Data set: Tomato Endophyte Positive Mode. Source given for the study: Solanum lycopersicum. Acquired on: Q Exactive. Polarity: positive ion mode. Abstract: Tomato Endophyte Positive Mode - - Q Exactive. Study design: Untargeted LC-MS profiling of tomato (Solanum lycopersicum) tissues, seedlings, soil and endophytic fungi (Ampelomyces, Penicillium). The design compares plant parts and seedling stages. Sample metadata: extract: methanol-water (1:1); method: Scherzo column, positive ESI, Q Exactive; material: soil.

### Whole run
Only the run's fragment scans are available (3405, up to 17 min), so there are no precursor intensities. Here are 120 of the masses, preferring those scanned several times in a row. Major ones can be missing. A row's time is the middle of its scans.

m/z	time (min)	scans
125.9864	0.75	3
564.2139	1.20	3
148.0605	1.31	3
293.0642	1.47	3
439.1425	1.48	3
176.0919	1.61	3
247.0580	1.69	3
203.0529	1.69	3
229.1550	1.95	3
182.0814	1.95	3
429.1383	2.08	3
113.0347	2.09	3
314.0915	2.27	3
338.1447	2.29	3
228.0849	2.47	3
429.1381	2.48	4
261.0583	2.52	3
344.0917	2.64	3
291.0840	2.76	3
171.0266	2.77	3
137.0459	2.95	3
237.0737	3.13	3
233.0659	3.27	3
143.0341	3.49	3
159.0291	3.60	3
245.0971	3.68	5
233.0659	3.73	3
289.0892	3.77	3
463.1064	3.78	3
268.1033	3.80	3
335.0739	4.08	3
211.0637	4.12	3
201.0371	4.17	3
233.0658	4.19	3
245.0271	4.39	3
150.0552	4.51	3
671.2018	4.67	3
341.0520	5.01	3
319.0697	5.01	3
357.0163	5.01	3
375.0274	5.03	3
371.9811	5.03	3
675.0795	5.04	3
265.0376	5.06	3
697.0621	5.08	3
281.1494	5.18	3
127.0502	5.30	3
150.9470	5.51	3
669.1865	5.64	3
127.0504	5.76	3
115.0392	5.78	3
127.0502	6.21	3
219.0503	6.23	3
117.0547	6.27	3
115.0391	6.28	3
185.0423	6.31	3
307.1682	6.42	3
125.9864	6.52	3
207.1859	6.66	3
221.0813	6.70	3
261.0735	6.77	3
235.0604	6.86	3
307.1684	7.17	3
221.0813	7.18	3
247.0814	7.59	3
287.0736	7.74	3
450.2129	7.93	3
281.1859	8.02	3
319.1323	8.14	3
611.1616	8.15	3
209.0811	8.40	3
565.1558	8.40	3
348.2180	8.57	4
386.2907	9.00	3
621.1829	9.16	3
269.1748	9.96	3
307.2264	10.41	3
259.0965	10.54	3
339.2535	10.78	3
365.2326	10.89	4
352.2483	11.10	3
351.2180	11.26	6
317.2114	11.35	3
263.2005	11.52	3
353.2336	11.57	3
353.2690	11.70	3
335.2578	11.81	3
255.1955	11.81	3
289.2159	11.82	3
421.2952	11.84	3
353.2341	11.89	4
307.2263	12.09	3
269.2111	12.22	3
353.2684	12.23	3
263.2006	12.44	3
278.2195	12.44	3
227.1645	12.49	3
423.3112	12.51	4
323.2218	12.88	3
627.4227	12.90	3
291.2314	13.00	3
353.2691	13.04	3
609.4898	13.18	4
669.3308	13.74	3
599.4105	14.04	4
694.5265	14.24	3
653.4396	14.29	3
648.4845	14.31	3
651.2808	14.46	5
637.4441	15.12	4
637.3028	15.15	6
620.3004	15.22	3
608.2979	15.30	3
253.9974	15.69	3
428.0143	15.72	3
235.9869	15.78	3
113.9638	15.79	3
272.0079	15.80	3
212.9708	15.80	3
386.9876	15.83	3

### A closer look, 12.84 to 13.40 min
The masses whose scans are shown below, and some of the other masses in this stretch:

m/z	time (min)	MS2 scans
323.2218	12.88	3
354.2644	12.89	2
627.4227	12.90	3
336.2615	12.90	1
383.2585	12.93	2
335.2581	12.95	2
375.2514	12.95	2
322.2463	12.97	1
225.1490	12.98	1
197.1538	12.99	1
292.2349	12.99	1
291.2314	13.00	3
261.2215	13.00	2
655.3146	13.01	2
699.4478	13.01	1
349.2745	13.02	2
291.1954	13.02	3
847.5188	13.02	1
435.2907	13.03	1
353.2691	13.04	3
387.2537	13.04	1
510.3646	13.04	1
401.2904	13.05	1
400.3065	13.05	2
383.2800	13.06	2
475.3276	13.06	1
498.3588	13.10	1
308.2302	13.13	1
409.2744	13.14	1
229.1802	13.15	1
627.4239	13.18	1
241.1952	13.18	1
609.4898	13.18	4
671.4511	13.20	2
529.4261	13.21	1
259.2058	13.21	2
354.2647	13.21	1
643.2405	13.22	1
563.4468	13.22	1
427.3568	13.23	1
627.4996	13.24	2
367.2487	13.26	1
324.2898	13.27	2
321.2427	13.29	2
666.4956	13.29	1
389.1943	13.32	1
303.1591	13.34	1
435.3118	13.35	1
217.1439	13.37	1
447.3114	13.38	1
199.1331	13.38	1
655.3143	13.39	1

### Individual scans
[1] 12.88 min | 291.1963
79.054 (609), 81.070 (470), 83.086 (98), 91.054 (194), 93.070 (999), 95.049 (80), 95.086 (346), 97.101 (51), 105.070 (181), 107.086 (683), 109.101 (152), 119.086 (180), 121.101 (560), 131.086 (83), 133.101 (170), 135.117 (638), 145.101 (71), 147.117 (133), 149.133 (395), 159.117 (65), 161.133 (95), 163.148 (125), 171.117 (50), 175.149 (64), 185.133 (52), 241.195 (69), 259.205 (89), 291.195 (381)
Ion formula C18H27O3+; adduct and structure open. Confidence 0.99.
Assigned peaks: 291.195 C18H27O3+ precursor; 185.133 C14H17+; 175.149 C13H19+; 171.117 C13H15+; 163.148 C12H19+; 161.133 C12H17+; 159.117 C12H15+; 149.133 C11H17+; 147.117 C11H15+; 145.101 C11H13+; 135.117 C10H15+; 133.101 C10H13+; 131.086 C10H11+; 121.101 C9H13+; 119.086 C9H11+; 109.101 C8H13+; 107.086 C8H11+; 105.070 C8H9+; 97.101 C7H13+; 95.086 C7H11+; 95.049 C6H7O+; 93.070 C7H9+; 91.054 C7H7+; 83.086 C6H11+; 81.070 C6H9+; 79.054 C6H7+

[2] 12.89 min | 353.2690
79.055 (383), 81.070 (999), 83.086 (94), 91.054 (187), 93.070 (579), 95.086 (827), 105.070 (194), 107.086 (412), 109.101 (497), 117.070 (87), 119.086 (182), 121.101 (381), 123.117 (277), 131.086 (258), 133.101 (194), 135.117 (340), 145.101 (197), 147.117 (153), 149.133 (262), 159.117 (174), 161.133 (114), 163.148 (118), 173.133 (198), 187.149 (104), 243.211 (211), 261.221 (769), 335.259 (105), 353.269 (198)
Tentatively the lipid MG 18:3 (C21H36O4, [M+H]+). Confidence 0.57.
Assigned peaks: 353.269 C21H37O4+ precursor; 335.259 C21H35O3+; 261.221 C18H29O+; 243.211 C18H27+; 187.149 C14H19+; 173.133 C13H17+; 163.148 C12H19+; 161.133 C12H17+; 159.117 C12H15+; 149.133 C11H17+; 147.117 C11H15+; 145.101 C11H13+; 135.117 C10H15+; 133.101 C10H13+; 131.086 C10H11+; 123.117 C9H15+; 121.101 C9H13+; 119.086 C9H11+; 117.070 C9H9+; 109.101 C8H13+; 107.086 C8H11+; 105.070 C8H9+; 95.086 C7H11+; 93.070 C7H9+; 91.054 C7H7+; 83.086 C6H11+; 81.070 C6H9+; 79.055 C6H7+

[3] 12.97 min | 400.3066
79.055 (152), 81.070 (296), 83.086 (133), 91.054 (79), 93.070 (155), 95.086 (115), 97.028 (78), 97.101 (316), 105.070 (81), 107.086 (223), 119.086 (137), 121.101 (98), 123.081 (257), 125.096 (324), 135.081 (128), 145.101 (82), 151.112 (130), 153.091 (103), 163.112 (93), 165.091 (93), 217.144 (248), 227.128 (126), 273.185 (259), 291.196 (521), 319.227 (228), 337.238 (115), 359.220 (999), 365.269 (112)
C22H42NO5+; most likely C22H38O5 as [M+NH4]+. No structure assigned. A better scan would help confirm this. Confidence 0.86.
Assigned peaks: 365.269 C22H37O4+; 337.238 C20H33O4+; 319.227 C20H31O3+; 227.128 C12H19O4+; 217.144 C11H21O4+; 165.091 C10H13O2+; 163.112 C11H15O+; 153.091 C9H13O2+; 151.112 C10H15O+; 145.101 C11H13+; 135.081 C9H11O+; 125.096 C8H13O+; 123.081 C8H11O+; 121.101 C9H13+; 119.086 C9H11+; 107.086 C8H11+; 105.070 C8H9+; 97.101 C7H13+; 97.028 C5H5O2+; 95.086 C7H11+; 93.070 C7H9+; 91.054 C7H7+; 83.086 C6H11+; 81.070 C6H9+; 79.055 C6H7+

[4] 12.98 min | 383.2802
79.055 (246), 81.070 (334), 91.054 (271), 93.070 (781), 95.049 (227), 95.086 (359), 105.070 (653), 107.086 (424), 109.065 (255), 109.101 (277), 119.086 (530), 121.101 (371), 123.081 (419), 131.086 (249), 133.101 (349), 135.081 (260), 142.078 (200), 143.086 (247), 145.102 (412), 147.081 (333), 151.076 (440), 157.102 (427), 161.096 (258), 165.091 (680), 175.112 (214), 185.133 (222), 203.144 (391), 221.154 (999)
Comes out with scan 3, and together they fit one molecule, C22H38O5, as [M+NH4]+ there and [M+H]+ here. The ion is then C22H39O5+.
Assigned peaks: 221.154 C14H21O2+; 203.144 C14H19O+; 185.133 C14H17+; 175.112 C12H15O+; 165.091 C10H13O2+; 161.096 C11H13O+; 157.102 C12H13+; 151.076 C9H11O2+; 147.081 C10H11O+; 145.102 C11H13+; 143.086 C11H11+; 142.078 C11H10+•; 135.081 C9H11O+; 133.101 C10H13+; 131.086 C10H11+; 123.081 C8H11O+; 121.101 C9H13+; 119.086 C9H11+; 109.101 C8H13+; 109.065 C7H9O+; 107.086 C8H11+; 105.070 C8H9+; 95.086 C7H11+; 95.049 C6H7O+; 93.070 C7H9+; 91.054 C7H7+; 81.070 C6H9+; 79.055 C6H7+

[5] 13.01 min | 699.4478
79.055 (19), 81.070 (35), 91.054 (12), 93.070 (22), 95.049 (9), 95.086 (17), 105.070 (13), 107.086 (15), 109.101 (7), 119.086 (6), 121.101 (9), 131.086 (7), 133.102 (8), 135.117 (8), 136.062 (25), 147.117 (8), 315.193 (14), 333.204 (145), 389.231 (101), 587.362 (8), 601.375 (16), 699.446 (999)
Tentative composition C39H64NaO9+. Confidence 0.51.
Assigned peaks: 699.446 C39H64NaO9+ precursor; 389.231 C21H34NaO5+; 333.204 C18H30NaO4+; 315.193 C18H28NaO3+; 147.117 C11H15+; 135.117 C10H15+; 133.102 C10H13+; 131.086 C10H11+; 121.101 C9H13+; 119.086 C9H11+; 109.101 C8H13+; 107.086 C8H11+; 105.070 C8H9+; 95.086 C7H11+; 95.049 C6H7O+; 93.070 C7H9+; 91.054 C7H7+; 81.070 C6H9+; 79.055 C6H7+

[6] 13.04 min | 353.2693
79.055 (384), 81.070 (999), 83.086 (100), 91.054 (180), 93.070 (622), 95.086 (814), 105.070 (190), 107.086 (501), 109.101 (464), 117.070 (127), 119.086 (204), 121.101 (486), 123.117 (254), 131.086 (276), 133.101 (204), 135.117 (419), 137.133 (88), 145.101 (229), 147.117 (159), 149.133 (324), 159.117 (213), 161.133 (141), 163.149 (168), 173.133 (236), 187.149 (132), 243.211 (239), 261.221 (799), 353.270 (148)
Tentatively the lipid MG 18:3 (C21H36O4, [M+H]+). Confidence 0.57.
Assigned peaks: 353.270 C21H37O4+ precursor; 261.221 C18H29O+; 243.211 C18H27+; 187.149 C14H19+; 173.133 C13H17+; 163.149 C12H19+; 161.133 C12H17+; 159.117 C12H15+; 149.133 C11H17+; 147.117 C11H15+; 145.101 C11H13+; 137.133 C10H17+; 135.117 C10H15+; 133.101 C10H13+; 131.086 C10H11+; 123.117 C9H15+; 121.101 C9H13+; 119.086 C9H11+; 117.070 C9H9+; 109.101 C8H13+; 107.086 C8H11+; 105.070 C8H9+; 95.086 C7H11+; 93.070 C7H9+; 91.054 C7H7+; 83.086 C6H11+; 81.070 C6H9+; 79.055 C6H7+

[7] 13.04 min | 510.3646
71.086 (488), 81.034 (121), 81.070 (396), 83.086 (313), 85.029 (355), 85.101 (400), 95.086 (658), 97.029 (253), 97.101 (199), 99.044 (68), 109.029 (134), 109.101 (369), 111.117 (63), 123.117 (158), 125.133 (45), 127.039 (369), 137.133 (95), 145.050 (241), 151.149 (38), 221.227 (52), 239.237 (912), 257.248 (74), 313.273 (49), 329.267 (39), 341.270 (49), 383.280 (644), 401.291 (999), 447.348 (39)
C25H52NO9+; most likely C25H48O9 as [M+NH4]+. No structure assigned. Confidence 0.92.
Possible structures for C25H48O9 [M+NH4]+ (probability): CCCCCCCCCCCCCCCC(=O)OCC1OC(OCC(O)CO)C(O)C(O)C1O: 0.14; CCCCCCCCCCCCCCCC(=O)OCC1OC(OC(CO)CO)C(O)C(O)C1O (in silico): 0.03; other: 0.83
Assigned peaks: 401.291 C22H41O6+; 383.280 C22H39O5+; 313.273 C19H37O3+; 257.248 C16H33O2+; 239.237 C16H31O+; 221.227 C16H29+; 145.050 C6H9O4+; 137.133 C10H17+; 127.039 C6H7O3+; 125.133 C9H17+; 123.117 C9H15+; 111.117 C8H15+; 109.101 C8H13+; 109.029 C6H5O2+; 99.044 C5H7O2+; 97.101 C7H13+; 97.029 C5H5O2+; 95.086 C7H11+; 85.101 C6H13+; 85.029 C4H5O2+; 83.086 C6H11+; 81.070 C6H9+; 81.034 C5H5O+; 71.086 C5H11+

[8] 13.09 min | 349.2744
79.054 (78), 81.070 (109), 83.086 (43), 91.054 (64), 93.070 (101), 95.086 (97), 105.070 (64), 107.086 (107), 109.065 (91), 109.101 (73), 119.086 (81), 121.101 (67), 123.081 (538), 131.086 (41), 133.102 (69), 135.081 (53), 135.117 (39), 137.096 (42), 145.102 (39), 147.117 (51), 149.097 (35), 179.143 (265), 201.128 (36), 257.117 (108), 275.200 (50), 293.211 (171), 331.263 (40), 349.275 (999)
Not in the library, but it fragments like FA 20:3 offset by +42.0106 = +C2H2O. Ion C22H37O3+, neutral C22H36O3. The link is tentative.
Assigned peaks: 349.275 C22H37O3+ precursor; 179.143 C12H19O+; 149.097 C10H13O+; 147.117 C11H15+; 145.102 C11H13+; 137.096 C9H13O+; 135.117 C10H15+; 135.081 C9H11O+; 133.102 C10H13+; 131.086 C10H11+; 123.081 C8H11O+; 121.101 C9H13+; 119.086 C9H11+; 109.101 C8H13+; 109.065 C7H9O+; 107.086 C8H11+; 105.070 C8H9+; 95.086 C7H11+; 93.070 C7H9+; 91.054 C7H7+; 83.086 C6H11+; 81.070 C6H9+; 79.054 C6H7+

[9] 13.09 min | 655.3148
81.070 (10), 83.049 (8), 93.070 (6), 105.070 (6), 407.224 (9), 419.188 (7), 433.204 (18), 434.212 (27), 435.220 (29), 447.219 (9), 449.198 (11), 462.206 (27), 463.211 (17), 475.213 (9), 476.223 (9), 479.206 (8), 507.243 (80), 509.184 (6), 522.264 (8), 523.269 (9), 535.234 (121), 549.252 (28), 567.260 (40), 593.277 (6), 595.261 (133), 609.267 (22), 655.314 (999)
Low-mass fragments fit 83.049 C5H7O+, 81.070 C6H9+.

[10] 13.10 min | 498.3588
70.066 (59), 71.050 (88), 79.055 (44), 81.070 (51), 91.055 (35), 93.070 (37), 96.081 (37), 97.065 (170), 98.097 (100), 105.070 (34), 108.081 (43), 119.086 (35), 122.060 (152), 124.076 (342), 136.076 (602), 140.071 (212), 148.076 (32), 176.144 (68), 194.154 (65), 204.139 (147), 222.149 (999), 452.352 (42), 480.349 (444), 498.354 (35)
Ion formula C31H48NO4+; adduct and structure open. Confidence 0.97.
Assigned peaks: 498.354 C31H48NO4+ precursor; 480.349 C31H46NO3+; 452.352 C30H46NO2+; 222.149 C13H20NO2+; 204.139 C13H18NO+; 194.154 C12H20NO+; 176.144 C12H18N+; 140.071 C7H10NO2+; 136.076 C8H10NO+; 124.076 C7H10NO+; 122.060 C7H8NO+; 108.081 C7H10N+; 98.097 C6H12N+; 97.065 C6H9O+; 81.070 C6H9+; 79.055 C6H7+; 71.050 C4H7O+; 70.066 C4H8N+

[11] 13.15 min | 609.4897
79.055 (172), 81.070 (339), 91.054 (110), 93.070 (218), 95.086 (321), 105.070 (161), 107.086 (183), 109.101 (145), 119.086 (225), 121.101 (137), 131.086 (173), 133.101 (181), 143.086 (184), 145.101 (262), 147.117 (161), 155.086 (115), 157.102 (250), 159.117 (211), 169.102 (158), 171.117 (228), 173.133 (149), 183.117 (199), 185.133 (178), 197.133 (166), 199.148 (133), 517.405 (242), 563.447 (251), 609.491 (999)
Tentative composition C40H65O4+. A better scan would help confirm this. Confidence 0.72.
Assigned peaks: 609.491 C40H65O4+ precursor; 563.447 C38H59O3+; 199.148 C15H19+; 197.133 C15H17+; 185.133 C14H17+; 183.117 C14H15+; 173.133 C13H17+; 171.117 C13H15+; 169.102 C13H13+; 159.117 C12H15+; 157.102 C12H13+; 155.086 C12H11+; 147.117 C11H15+; 145.101 C11H13+; 143.086 C11H11+; 133.101 C10H13+; 131.086 C10H11+; 121.101 C9H13+; 119.086 C9H11+; 109.101 C8H13+; 107.086 C8H11+; 105.070 C8H9+; 95.086 C7H11+; 93.070 C7H9+; 91.054 C7H7+; 81.070 C6H9+; 79.055 C6H7+

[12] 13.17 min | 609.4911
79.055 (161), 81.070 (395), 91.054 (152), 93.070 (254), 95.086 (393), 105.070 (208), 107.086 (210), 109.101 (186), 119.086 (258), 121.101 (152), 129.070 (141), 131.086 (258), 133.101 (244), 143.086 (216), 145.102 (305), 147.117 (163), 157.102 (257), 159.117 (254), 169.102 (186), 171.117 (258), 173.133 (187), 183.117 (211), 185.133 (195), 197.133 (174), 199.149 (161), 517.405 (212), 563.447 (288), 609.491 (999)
Tentative composition C40H65O4+. A better scan would help confirm this. Confidence 0.68.
Assigned peaks: 609.491 C40H65O4+ precursor; 563.447 C38H59O3+; 199.149 C15H19+; 197.133 C15H17+; 185.133 C14H17+; 183.117 C14H15+; 173.133 C13H17+; 171.117 C13H15+; 169.102 C13H13+; 159.117 C12H15+; 157.102 C12H13+; 147.117 C11H15+; 145.102 C11H13+; 143.086 C11H11+; 133.101 C10H13+; 131.086 C10H11+; 129.070 C10H9+; 121.101 C9H13+; 119.086 C9H11+; 109.101 C8H13+; 107.086 C8H11+; 105.070 C8H9+; 95.086 C7H11+; 93.070 C7H9+; 91.054 C7H7+; 81.070 C6H9+; 79.055 C6H7+

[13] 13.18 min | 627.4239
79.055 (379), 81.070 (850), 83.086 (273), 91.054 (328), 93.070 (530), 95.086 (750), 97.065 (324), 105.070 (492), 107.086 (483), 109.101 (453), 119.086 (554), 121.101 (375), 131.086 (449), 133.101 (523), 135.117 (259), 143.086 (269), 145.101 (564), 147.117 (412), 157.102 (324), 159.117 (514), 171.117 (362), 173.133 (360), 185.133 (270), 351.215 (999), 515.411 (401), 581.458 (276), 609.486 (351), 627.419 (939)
Low-mass fragments fit 173.133 C13H17+, 171.117 C13H15+, 159.117 C12H15+, 157.102 C12H13+, 147.117 C11H15+, 145.101 C11H13+, 143.086 C11H11+, 135.117 C10H15+, 133.101 C10H13+, 131.086 C10H11+, 121.101 C9H13+, 119.086 C9H11+, 109.101 C8H13+, 107.086 C8H11+, 105.070 C8H9+, 97.065 C6H9O+, 95.086 C7H11+, 93.070 C7H9+, 91.054 C7H7+, 83.086 C6H11+, 81.070 C6H9+, 79.055 C6H7+. Candidate ion formulas, none certain: C36H60NaO7+ 0.19.

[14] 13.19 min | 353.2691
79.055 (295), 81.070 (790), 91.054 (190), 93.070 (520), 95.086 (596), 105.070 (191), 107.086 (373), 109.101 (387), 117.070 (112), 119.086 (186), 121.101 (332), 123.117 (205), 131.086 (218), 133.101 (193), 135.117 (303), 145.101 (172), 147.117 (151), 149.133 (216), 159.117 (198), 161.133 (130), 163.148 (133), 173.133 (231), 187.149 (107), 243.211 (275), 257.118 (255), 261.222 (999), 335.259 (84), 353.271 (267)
Tentatively the lipid MG 18:3 (C21H36O4, [M+H]+). Confidence 0.56.
Assigned peaks: 353.271 C21H37O4+ precursor; 335.259 C21H35O3+; 261.222 C18H29O+; 243.211 C18H27+; 187.149 C14H19+; 173.133 C13H17+; 163.148 C12H19+; 161.133 C12H17+; 159.117 C12H15+; 149.133 C11H17+; 147.117 C11H15+; 145.101 C11H13+; 135.117 C10H15+; 133.101 C10H13+; 131.086 C10H11+; 123.117 C9H15+; 121.101 C9H13+; 119.086 C9H11+; 117.070 C9H9+; 109.101 C8H13+; 107.086 C8H11+; 105.070 C8H9+; 95.086 C7H11+; 93.070 C7H9+; 91.054 C7H7+; 81.070 C6H9+; 79.055 C6H7+

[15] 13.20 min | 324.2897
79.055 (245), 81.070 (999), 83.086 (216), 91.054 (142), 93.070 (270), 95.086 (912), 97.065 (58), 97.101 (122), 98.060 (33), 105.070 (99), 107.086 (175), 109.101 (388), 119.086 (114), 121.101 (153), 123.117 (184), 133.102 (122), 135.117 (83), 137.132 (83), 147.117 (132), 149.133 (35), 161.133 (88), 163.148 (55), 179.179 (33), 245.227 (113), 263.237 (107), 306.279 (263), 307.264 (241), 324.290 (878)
C20H38NO2+; most likely C20H37NO2 as [M+H]+. No structure assigned. Confidence 0.97.
Assigned peaks: 324.290 C20H38NO2+ precursor; 307.264 C20H35O2+; 306.279 C20H36NO+; 263.237 C18H31O+; 245.227 C18H29+; 163.148 C12H19+; 161.133 C12H17+; 147.117 C11H15+; 137.132 C10H17+; 135.117 C10H15+; 133.102 C10H13+; 123.117 C9H15+; 121.101 C9H13+; 119.086 C9H11+; 109.101 C8H13+; 107.086 C8H11+; 105.070 C8H9+; 97.101 C7H13+; 97.065 C6H9O+; 95.086 C7H11+; 93.070 C7H9+; 91.054 C7H7+; 83.086 C6H11+; 81.070 C6H9+; 79.055 C6H7+

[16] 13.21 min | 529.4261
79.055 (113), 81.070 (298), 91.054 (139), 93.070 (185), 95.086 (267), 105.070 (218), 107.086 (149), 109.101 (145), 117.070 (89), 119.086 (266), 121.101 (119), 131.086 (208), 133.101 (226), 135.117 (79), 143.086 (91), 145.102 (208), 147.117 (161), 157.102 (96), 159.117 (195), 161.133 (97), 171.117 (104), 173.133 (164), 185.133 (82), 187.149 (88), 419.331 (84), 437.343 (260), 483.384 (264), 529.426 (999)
Ion formula C34H57O4+; adduct and structure open. Confidence 0.92.
Assigned peaks: 529.426 C34H57O4+ precursor; 483.384 C32H51O3+; 187.149 C14H19+; 185.133 C14H17+; 173.133 C13H17+; 171.117 C13H15+; 161.133 C12H17+; 159.117 C12H15+; 157.102 C12H13+; 147.117 C11H15+; 145.102 C11H13+; 143.086 C11H11+; 135.117 C10H15+; 133.101 C10H13+; 131.086 C10H11+; 121.101 C9H13+; 119.086 C9H11+; 117.070 C9H9+; 109.101 C8H13+; 107.086 C8H11+; 105.070 C8H9+; 95.086 C7H11+; 93.070 C7H9+; 91.054 C7H7+; 81.070 C6H9+; 79.055 C6H7+

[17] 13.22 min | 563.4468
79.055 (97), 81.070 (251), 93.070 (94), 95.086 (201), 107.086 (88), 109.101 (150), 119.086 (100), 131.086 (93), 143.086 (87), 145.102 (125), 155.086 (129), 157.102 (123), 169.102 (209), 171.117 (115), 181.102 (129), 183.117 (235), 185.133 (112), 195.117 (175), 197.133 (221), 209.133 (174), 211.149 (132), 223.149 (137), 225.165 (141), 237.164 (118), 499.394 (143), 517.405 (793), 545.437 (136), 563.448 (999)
Level 4: C38H59O3+.
Assigned peaks: 563.448 C38H59O3+ precursor; 545.437 C38H57O2+; 517.405 C36H53O2+; 499.394 C36H51O+; 237.164 C18H21+; 225.165 C17H21+; 223.149 C17H19+; 211.149 C16H19+; 209.133 C16H17+; 197.133 C15H17+; 195.117 C15H15+; 185.133 C14H17+; 183.117 C14H15+; 181.102 C14H13+; 171.117 C13H15+; 169.102 C13H13+; 157.102 C12H13+; 155.086 C12H11+; 145.102 C11H13+; 143.086 C11H11+; 131.086 C10H11+; 119.086 C9H11+; 109.101 C8H13+; 107.086 C8H11+; 95.086 C7H11+; 93.070 C7H9+; 81.070 C6H9+; 79.055 C6H7+

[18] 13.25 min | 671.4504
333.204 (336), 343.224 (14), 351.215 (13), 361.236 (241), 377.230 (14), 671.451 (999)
Tentative composition C38H64NaO8+. Confidence 0.51.
Assigned peaks: 671.451 C38H64NaO8+ precursor; 377.230 C20H34NaO5+; 361.236 C20H34NaO4+; 343.224 C20H32NaO3+; 333.204 C18H30NaO4+

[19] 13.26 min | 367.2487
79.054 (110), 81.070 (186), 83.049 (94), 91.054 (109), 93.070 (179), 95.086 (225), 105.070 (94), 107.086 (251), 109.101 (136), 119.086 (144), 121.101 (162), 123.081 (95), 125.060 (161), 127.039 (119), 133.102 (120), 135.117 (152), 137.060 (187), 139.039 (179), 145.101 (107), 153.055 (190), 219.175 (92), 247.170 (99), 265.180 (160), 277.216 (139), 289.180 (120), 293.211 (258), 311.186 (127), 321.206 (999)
C21H35O5+; most likely C21H34O5 as [M+H]+. No structure assigned. Confidence 0.77.
Assigned peaks: 321.206 C19H29O4+; 311.186 C17H27O5+; 293.211 C18H29O3+; 289.180 C18H25O3+; 277.216 C18H29O2+; 265.180 C16H25O3+; 247.170 C16H23O2+; 219.175 C15H23O+; 153.055 C8H9O3+; 145.101 C11H13+; 139.039 C7H7O3+; 137.060 C8H9O2+; 135.117 C10H15+; 133.102 C10H13+; 127.039 C6H7O3+; 125.060 C7H9O2+; 123.081 C8H11O+; 121.101 C9H13+; 119.086 C9H11+; 109.101 C8H13+; 107.086 C8H11+; 105.070 C8H9+; 95.086 C7H11+; 93.070 C7H9+; 91.054 C7H7+; 83.049 C5H7O+; 81.070 C6H9+; 79.054 C6H7+

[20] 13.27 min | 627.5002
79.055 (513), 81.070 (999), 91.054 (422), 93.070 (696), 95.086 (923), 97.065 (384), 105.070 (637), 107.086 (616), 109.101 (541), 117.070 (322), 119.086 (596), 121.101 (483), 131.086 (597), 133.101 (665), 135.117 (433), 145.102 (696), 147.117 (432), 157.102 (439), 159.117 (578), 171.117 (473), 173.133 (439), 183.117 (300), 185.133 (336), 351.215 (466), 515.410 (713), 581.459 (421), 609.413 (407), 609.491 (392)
Tentative composition C40H67O5+.
Assigned peaks: 609.491 C40H65O4+; 581.459 C38H61O4+; 515.410 C33H55O4+; 185.133 C14H17+; 183.117 C14H15+; 173.133 C13H17+; 171.117 C13H15+; 159.117 C12H15+; 157.102 C12H13+; 147.117 C11H15+; 145.102 C11H13+; 135.117 C10H15+; 133.101 C10H13+; 131.086 C10H11+; 121.101 C9H13+; 119.086 C9H11+; 117.070 C9H9+; 109.101 C8H13+; 107.086 C8H11+; 105.070 C8H9+; 97.065 C6H9O+; 95.086 C7H11+; 93.070 C7H9+; 91.054 C7H7+; 81.070 C6H9+; 79.055 C6H7+

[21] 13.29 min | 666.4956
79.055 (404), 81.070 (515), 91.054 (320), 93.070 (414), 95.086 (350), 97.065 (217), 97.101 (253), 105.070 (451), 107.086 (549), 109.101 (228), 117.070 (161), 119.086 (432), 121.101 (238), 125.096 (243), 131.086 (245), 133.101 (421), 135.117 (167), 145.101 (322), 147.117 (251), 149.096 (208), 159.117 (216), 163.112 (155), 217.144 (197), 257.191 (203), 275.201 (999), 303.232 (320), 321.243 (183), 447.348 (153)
Candidate ion formulas, none certain: C38H68NO8+ 0.56. The first would be C38H67NO8 as [M+H]+. If C38H68NO8+: peaks explained: 447.348 C28H47O4+, 321.243 C20H33O3+, 303.232 C20H31O2+, 275.201 C18H27O2+, 257.191 C18H25O+, 217.144 C11H21O4+, 163.112 C11H15O+, 159.117 C12H15+, 149.096 C10H13O+, 147.117 C11H15+, 145.101 C11H13+, 135.117 C10H15+, 133.101 C10H13+, 131.086 C10H11+, 125.096 C8H13O+, 121.101 C9H13+, 119.086 C9H11+, 117.070 C9H9+, 109.101 C8H13+, 107.086 C8H11+, 105.070 C8H9+, 97.101 C7H13+, 97.065 C6H9O+, 95.086 C7H11+, 93.070 C7H9+, 91.054 C7H7+, 81.070 C6H9+, 79.055 C6H7+.

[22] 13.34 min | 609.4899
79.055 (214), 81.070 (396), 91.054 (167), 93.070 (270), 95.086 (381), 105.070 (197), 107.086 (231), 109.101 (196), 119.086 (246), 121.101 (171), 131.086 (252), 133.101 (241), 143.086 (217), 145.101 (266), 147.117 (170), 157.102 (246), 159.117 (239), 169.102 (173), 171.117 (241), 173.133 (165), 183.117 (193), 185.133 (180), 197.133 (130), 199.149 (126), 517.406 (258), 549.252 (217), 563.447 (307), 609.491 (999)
Tentative composition C40H65O4+. A better scan would help confirm this. Confidence 0.63.
Assigned peaks: 609.491 C40H65O4+ precursor; 563.447 C38H59O3+; 199.149 C15H19+; 197.133 C15H17+; 185.133 C14H17+; 183.117 C14H15+; 173.133 C13H17+; 171.117 C13H15+; 169.102 C13H13+; 159.117 C12H15+; 157.102 C12H13+; 147.117 C11H15+; 145.101 C11H13+; 143.086 C11H11+; 133.101 C10H13+; 131.086 C10H11+; 121.101 C9H13+; 119.086 C9H11+; 109.101 C8H13+; 107.086 C8H11+; 105.070 C8H9+; 95.086 C7H11+; 93.070 C7H9+; 91.054 C7H7+; 81.070 C6H9+; 79.055 C6H7+

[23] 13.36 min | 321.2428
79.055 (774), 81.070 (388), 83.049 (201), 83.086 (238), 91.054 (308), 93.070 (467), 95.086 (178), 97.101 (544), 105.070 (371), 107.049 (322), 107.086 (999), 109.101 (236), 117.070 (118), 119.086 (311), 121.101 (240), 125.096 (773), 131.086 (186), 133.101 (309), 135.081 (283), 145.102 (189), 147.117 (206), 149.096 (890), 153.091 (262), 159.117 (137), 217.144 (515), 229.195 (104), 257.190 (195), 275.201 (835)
Tentatively the lipid FA 18:4;O ethyl ester (C20H32O3, [M+H]+). Confidence 0.69.
Assigned peaks: 275.201 C18H27O2+; 257.190 C18H25O+; 229.195 C17H25+; 159.117 C12H15+; 153.091 C9H13O2+; 149.096 C10H13O+; 147.117 C11H15+; 145.102 C11H13+; 135.081 C9H11O+; 133.101 C10H13+; 131.086 C10H11+; 125.096 C8H13O+; 121.101 C9H13+; 119.086 C9H11+; 117.070 C9H9+; 109.101 C8H13+; 107.086 C8H11+; 107.049 C7H7O+; 105.070 C8H9+; 97.101 C7H13+; 95.086 C7H11+; 93.070 C7H9+; 91.054 C7H7+; 83.086 C6H11+; 83.049 C5H7O+; 81.070 C6H9+; 79.055 C6H7+

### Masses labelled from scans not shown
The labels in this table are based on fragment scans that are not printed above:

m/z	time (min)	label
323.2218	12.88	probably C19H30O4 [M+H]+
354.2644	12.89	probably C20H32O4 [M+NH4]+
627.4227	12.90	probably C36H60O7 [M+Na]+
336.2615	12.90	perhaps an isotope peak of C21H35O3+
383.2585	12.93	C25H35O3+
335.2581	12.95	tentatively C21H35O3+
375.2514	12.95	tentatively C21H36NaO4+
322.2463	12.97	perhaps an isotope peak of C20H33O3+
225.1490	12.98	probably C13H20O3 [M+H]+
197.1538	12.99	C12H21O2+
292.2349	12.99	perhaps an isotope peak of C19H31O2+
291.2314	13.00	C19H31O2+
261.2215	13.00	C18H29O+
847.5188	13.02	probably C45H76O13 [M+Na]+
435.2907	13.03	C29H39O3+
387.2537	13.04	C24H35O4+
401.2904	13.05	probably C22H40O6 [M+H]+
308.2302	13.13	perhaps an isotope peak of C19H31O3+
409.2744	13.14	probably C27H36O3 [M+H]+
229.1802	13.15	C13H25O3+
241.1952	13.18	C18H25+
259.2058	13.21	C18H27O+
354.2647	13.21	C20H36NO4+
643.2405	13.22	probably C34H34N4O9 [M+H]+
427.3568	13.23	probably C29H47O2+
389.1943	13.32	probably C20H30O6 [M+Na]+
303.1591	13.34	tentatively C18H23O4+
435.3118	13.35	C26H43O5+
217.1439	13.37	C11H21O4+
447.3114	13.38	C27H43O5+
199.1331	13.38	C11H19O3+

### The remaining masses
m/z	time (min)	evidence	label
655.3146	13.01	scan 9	no label
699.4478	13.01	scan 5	tentatively C39H64NaO9+
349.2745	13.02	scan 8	C22H37O3+
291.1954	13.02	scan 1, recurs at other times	C18H27O3+ (perhaps background, or a peak's tail)
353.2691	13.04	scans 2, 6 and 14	tentatively MG 18:3, C21H36O4 [M+H]+
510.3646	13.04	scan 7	probably C25H48O9 [M+NH4]+
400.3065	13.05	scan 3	probably C22H38O5 [M+NH4]+
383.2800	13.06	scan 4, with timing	probably [M+H]+ of the molecule that gives 400.3065 (C22H38O5)
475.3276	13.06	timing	probably [M+H-H2O]+ of the molecule that gives 510.3646 (C25H48O9)
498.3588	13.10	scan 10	C31H48NO4+
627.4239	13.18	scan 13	no label
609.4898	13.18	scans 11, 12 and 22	tentatively C40H65O4+
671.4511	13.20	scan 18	tentatively C38H64NaO8+
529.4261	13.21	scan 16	C34H57O4+
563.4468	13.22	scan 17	C38H59O3+
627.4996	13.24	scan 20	tentatively C40H67O5+
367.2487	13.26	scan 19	probably C21H34O5 [M+H]+
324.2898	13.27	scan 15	probably C20H37NO2 [M+H]+
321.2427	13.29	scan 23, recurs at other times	tentatively FA 18:4;O ethyl ester, C20H32O3 [M+H]+ (perhaps background, or a peak's tail)
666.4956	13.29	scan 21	no label
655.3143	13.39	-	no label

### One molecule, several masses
- At 13.04 min, 2 masses probably come from one molecule, C25H48O9: 510.3646 [M+NH4]+ and 475.3276 [M+H-H2O]+.
- At 13.05 min, 2 masses probably come from one molecule, C22H38O5: 400.3065 [M+NH4]+ and 383.2800 [M+H]+.